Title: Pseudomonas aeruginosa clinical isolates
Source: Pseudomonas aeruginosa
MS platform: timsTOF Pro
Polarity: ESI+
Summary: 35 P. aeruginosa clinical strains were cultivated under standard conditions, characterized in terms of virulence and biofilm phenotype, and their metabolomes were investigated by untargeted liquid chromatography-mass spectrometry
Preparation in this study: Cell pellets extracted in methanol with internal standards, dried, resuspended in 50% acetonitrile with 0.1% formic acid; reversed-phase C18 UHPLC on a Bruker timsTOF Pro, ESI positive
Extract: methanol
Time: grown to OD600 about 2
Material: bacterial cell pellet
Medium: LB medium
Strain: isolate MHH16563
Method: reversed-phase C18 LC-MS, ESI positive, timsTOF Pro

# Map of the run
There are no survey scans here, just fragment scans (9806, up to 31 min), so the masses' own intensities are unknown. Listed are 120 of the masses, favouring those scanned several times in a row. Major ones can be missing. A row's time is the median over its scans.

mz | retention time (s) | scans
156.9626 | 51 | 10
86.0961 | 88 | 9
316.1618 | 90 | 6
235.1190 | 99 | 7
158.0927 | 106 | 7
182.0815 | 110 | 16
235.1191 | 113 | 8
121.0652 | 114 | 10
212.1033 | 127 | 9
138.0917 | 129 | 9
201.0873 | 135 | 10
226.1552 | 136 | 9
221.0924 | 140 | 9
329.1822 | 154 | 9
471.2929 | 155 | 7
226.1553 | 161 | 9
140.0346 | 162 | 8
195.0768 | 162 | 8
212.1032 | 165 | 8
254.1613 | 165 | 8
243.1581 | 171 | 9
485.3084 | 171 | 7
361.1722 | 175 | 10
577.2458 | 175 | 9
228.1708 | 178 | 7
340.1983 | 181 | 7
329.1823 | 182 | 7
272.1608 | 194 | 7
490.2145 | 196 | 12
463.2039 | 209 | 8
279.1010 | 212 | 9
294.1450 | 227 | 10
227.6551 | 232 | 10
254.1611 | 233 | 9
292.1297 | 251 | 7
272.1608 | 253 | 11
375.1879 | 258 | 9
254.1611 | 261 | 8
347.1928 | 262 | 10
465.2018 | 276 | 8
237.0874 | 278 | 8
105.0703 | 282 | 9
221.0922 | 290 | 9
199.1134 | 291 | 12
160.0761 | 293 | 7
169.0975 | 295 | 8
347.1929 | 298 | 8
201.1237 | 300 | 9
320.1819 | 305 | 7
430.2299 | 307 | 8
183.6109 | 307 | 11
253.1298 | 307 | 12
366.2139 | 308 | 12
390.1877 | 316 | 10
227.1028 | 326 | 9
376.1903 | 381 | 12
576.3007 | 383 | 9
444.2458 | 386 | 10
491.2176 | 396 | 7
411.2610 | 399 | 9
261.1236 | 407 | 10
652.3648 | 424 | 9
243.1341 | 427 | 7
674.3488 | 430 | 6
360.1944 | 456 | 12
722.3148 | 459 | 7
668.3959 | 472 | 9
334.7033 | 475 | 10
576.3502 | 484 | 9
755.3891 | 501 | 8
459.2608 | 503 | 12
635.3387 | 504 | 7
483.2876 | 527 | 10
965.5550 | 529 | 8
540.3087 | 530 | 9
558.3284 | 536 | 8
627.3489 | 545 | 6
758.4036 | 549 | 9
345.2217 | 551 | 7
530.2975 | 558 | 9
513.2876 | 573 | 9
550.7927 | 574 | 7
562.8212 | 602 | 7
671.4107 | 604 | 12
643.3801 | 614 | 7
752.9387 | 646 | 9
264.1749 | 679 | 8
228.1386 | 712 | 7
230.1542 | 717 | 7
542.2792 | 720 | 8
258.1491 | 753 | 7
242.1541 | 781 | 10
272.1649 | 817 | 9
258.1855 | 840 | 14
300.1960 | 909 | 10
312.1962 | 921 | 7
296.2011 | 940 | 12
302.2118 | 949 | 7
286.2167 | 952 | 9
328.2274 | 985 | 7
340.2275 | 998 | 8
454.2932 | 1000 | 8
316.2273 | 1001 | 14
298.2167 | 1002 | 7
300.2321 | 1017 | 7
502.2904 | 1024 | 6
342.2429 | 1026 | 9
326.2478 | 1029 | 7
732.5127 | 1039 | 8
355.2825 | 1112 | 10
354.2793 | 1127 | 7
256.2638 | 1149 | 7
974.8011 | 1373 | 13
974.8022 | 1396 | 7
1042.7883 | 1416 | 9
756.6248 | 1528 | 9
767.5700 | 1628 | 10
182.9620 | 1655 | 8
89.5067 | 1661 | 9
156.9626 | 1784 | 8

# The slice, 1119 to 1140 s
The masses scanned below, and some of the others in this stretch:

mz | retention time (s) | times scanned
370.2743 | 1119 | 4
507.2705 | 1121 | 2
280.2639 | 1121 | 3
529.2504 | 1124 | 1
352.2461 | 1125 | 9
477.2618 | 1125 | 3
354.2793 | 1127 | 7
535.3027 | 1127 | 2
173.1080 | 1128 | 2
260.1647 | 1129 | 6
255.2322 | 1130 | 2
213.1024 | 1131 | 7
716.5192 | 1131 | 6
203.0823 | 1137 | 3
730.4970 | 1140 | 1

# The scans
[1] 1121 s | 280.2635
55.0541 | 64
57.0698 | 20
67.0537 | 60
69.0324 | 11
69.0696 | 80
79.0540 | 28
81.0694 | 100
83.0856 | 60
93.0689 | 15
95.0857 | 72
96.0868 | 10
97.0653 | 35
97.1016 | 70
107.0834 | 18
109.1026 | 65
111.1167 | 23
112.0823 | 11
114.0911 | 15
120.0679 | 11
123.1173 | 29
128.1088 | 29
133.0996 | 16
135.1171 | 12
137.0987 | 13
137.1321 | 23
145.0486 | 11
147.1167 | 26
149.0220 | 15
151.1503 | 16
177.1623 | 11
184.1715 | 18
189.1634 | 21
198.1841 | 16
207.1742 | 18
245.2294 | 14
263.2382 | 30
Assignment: Ion formula C18H34NO+; adduct and structure open. Estimated probability 1.00.
Peaks: 263.2382 C18H31O+; 207.1742 C14H23O+; 147.1167 C11H15+; 137.1321 C10H17+; 135.1171 C10H15+; 123.1173 C9H15+; 114.0911 C6H12NO+; 111.1167 C8H15+; 97.1016 C7H13+; 97.0653 C6H9O+; 95.0857 C7H11+; 83.0856 C6H11+; 81.0694 C6H9+; 79.0540 C6H7+; 69.0696 C5H9+; 67.0537 C5H7+; 57.0698 C4H9+; 55.0541 C4H7+

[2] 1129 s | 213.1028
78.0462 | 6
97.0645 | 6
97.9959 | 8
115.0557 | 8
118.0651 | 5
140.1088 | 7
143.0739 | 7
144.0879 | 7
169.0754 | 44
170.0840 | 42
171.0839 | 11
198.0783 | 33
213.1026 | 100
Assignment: Likely Harmine, COc1ccc2c(c1)[nH]c1c(C)nccc12 (C13H12N2O, [M+H]+). Estimated probability 0.83. Likely class: Harmala alkaloids.
Peaks: 213.1026 C13H13N2O+ (precursor); 198.0783 C12H10N2O+•; 170.0840 C11H10N2+•; 169.0754 C11H9N2+; 143.0739 C10H9N+•; 118.0651 C8H8N+; 97.0645 C6H9O+; 78.0462 C6H6+•
Possible structures for C13H12N2O [M+H]+ (probability): Harmine, COc1ccc2c(c1)[nH]c1c(C)nccc12: 0.83; none of these: 0.17

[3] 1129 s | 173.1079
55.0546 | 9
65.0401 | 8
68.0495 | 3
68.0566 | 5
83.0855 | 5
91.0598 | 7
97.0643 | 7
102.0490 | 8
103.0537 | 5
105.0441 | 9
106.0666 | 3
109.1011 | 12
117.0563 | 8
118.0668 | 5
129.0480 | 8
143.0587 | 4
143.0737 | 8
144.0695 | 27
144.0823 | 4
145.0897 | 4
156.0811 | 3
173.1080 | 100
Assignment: Ion formula probably C11H13N2+.

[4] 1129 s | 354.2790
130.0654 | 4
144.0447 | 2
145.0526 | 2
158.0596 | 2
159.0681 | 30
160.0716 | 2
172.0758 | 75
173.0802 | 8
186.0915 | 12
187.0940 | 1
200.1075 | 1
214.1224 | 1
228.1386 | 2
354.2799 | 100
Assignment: C24H36NO+; most likely C24H35NO as [M+H]+. No structure assigned. Estimated probability 0.99. Likely class: Quinolines and derivatives.
Peaks: 354.2799 C24H36NO+ (precursor); 186.0915 C12H12NO+; 172.0758 C11H10NO+; 159.0681 C10H9NO+•; 130.0654 C9H8N+
Possible structures for C24H35NO [M+H]+ (probability): CCCCCCCCC=CCCCCCc1cc(=O)c2ccccc2[nH]1 (in silico): 0.12; none of these: 0.88

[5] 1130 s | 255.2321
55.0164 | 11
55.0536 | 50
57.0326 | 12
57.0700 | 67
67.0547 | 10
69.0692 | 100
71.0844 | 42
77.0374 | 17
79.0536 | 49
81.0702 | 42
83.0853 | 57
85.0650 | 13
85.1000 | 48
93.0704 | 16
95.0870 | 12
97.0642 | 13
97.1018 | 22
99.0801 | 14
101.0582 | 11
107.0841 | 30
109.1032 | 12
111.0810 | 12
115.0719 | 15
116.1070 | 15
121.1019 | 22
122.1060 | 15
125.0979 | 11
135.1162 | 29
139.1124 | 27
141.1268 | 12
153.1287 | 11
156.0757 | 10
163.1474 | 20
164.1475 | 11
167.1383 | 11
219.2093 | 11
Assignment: Ion formula C16H31O2+; adduct and structure open. Estimated probability 1.00. Likely class: Fatty Acyls.
Peaks: 141.1268 C9H17O+; 139.1124 C9H15O+; 135.1162 C10H15+; 121.1019 C9H13+; 111.0810 C7H11O+; 99.0801 C6H11O+; 97.1018 C7H13+; 97.0642 C6H9O+; 93.0704 C7H9+; 85.0650 C5H9O+; 83.0853 C6H11+; 81.0702 C6H9+; 79.0536 C6H7+; 69.0692 C5H9+; 67.0547 C5H7+; 57.0700 C4H9+; 55.0536 C4H7+

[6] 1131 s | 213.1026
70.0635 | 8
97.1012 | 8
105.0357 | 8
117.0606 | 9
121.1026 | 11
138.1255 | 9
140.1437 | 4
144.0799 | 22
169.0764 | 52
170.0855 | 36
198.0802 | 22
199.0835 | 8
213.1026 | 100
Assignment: Ion formula C13H13N2O+; adduct and structure open. A better scan would help confirm this.

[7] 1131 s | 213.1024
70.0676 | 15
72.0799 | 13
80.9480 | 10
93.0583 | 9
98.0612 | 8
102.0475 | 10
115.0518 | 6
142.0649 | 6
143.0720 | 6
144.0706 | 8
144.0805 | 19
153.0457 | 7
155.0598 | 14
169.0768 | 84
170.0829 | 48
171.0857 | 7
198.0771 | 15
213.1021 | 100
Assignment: C13H13N2O+; most likely C13H12N2O as [M+H]+. No structure assigned. A better scan would help confirm this. Estimated probability 0.85.
Peaks: 213.1021 C13H13N2O+ (precursor); 169.0768 C11H9N2+; 155.0598 C10H7N2+; 144.0805 C10H10N+; 142.0649 C10H8N+; 102.0475 C8H6+•; 93.0583 C6H7N+•
Possible structures for C13H12N2O [M+H]+ (probability): Harmine, COc1ccc2c(c1)[nH]c1c(C)nccc12: 0.27; 6-Methoxyharman, COc1ccc2[nH]c3c(C)nccc3c2c1: 0.11; 7-methoxy-1-methyl-2H-pyrido[3,4-b]indole, COc1ccc2c3cc[nH]c(C)c-3nc2c1: 0.04; none of these: 0.58

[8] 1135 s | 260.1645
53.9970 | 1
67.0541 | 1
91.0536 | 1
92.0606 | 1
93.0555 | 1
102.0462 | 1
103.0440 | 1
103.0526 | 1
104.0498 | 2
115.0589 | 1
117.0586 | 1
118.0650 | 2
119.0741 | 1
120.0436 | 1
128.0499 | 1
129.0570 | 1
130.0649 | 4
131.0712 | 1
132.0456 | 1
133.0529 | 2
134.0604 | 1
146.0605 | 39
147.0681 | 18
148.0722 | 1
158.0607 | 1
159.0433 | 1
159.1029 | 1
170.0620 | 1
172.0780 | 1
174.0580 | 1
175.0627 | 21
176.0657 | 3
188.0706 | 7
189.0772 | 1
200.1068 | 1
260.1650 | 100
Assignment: Tentative: 2-heptyl-3-hydroxy-4(1H)-Quinolone (C16H21NO2, [M+H]+), CCCCCCCc1[nH]c2ccccc2c(=O)c1O, or a close isomer. Class: Quinolines and derivatives.
Peaks: 260.1650 C16H22NO2+ (precursor); 188.0706 C11H10NO2+; 175.0627 C10H9NO2+•; 147.0681 C9H9NO+•; 146.0605 C9H8NO+; 130.0649 C9H8N+; 118.0650 C8H8N+; 104.0498 C7H6N+

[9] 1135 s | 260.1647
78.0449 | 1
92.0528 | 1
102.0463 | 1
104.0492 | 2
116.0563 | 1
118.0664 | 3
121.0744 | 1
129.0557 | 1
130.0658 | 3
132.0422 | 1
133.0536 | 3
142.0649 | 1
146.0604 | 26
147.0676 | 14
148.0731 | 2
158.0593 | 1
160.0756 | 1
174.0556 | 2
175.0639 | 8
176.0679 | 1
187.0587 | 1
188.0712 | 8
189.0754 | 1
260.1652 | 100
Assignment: Likely 2-heptyl-3-hydroxy-4(1H)-Quinolone, CCCCCCCc1nc2ccccc2c(O)c1O (C16H21NO2, [M+H]+). Estimated probability 0.71. Likely class: Quinolines and derivatives.
Peaks: 260.1652 C16H22NO2+ (precursor); 188.0712 C11H10NO2+ (piece *CCc1nc2ccccc2c(O)c1O); 175.0639 C10H9NO2+•; 174.0556 C10H8NO2+ (piece *Cc1nc2ccccc2c(O)c1O); 147.0676 C9H9NO+•; 146.0604 C9H8NO+; 130.0658 C9H8N+; 104.0492 C7H6N+
Possible structures for C16H21NO2 [M+H]+ (probability): 2-heptyl-3-hydroxy-4(1H)-Quinolone, CCCCCCCc1nc2ccccc2c(O)c1O: 0.71; none of these: 0.29

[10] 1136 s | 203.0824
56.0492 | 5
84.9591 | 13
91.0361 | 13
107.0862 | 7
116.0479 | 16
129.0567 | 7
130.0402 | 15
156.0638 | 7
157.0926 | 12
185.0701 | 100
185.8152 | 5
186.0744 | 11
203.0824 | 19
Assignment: Ion formula C11H11N2O2+; adduct and structure open. A better scan would help confirm this.

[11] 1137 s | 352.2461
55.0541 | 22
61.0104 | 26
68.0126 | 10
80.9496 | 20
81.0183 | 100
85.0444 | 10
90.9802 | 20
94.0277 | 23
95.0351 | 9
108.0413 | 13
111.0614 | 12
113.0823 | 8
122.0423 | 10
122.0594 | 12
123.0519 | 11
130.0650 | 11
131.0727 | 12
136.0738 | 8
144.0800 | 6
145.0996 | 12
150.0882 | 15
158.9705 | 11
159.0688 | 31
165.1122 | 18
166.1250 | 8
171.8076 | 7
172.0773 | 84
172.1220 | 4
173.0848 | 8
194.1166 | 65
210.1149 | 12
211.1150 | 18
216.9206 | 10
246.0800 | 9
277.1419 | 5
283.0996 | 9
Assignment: Ion formula probably C18H35NNaO4+. A better scan would help confirm this.

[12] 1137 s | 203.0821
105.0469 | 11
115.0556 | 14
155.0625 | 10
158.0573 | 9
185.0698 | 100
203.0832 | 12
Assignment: C11H11N2O2+; most likely C11H10N2O2 as [M+H]+. No structure assigned.

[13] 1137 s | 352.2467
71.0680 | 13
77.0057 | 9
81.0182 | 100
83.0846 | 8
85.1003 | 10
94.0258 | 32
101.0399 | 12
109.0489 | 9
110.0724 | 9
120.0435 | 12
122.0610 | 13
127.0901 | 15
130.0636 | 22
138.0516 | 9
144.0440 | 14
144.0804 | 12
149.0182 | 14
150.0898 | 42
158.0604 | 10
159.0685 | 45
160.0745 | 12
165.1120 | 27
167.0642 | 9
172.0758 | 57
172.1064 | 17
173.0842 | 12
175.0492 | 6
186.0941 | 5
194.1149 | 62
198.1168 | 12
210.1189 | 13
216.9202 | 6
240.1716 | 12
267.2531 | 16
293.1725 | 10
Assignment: C18H35NNaO4+; most likely C18H35NO4 as [M+Na]+. No structure assigned. A better scan would help confirm this. Estimated probability 0.70.
Peaks: 293.1725 C15H26NaO4+; 194.1149 C9H17NNaO2+; 165.1120 C7H17O4+; 150.0898 C7H13NNaO+; 144.0804 C10H10N+; 122.0610 C7H8NO+; 109.0489 C3H9O4+; 94.0258 C3H5NNaO+
Possible structures for C18H35NO4 [M+Na]+ (probability): CCCCCCCCC1OOC(CCCCCCCC(N)=O)O1 (in silico): 0.11; none of these: 0.89

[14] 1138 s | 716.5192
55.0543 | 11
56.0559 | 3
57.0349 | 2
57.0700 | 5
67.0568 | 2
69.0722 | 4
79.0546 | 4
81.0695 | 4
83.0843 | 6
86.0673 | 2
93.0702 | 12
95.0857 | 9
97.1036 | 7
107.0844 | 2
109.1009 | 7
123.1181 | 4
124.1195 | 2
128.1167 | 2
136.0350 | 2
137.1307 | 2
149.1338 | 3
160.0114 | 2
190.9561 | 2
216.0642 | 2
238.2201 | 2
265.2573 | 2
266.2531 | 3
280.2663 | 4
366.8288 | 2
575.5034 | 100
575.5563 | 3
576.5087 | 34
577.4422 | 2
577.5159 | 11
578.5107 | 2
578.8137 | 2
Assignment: Fragments with one fitting formula: 109.1009 C8H13+, 95.0857 C7H11+, 93.0702 C7H9+, 55.0543 C4H7+.

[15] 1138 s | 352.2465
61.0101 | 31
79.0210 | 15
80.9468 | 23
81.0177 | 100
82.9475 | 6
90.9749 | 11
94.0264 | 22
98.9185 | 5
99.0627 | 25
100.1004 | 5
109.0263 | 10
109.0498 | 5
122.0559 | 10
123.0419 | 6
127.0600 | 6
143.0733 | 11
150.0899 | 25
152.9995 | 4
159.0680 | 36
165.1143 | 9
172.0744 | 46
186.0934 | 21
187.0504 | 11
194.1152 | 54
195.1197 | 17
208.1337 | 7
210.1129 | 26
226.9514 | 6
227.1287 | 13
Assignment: C18H35NNaO4+; most likely C18H35NO4 as [M+Na]+. No structure assigned. A better scan would help confirm this. Estimated probability 0.71.
Peaks: 227.1287 C12H19O4+; 194.1152 C9H17NNaO2+; 150.0899 C7H13NNaO+; 123.0419 C5H8NaO2+; 109.0498 C3H9O4+; 109.0263 C4H6NaO2+; 94.0264 C3H5NNaO+
Possible structures for C18H35NO4 [M+Na]+ (probability): CCCCCCCCC1OOC(CCCCCCCC(N)=O)O1 (in silico): 0.11; none of these: 0.89

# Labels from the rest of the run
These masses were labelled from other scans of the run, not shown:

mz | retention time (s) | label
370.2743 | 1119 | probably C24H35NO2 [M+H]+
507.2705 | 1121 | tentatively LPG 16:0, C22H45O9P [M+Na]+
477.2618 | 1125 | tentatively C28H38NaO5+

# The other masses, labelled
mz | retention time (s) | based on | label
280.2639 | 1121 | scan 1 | C18H34NO+
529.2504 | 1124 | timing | probably [M+2Na-H]+ of the molecule that gives 507.2705 (tentatively LPG 16:0)
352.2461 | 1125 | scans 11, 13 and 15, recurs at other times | probably C18H35NO4 [M+Na]+ (perhaps background, or a peak's tail)
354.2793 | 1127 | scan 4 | probably C24H35NO [M+H]+
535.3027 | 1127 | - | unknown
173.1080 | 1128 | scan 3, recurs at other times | tentatively C11H13N2+ (perhaps background, or a peak's tail)
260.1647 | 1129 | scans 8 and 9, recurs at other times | likely 2-heptyl-3-hydroxy-4(1H)-Quinolone, C16H21NO2 [M+H]+ (perhaps background, or a peak's tail)
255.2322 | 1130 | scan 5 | C16H31O2+
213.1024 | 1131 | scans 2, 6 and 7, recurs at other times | likely Harmine, C13H12N2O [M+H]+ (perhaps background, or a peak's tail)
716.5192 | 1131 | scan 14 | unknown
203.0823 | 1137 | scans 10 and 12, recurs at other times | probably C11H10N2O2 [M+H]+ (perhaps background, or a peak's tail)
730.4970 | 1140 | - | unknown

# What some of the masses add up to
- At 1121 s, 2 masses probably come from one molecule, tentatively LPG 16:0 (C22H45O9P): 507.2705 [M+Na]+ and 529.2504 [M+2Na-H]+.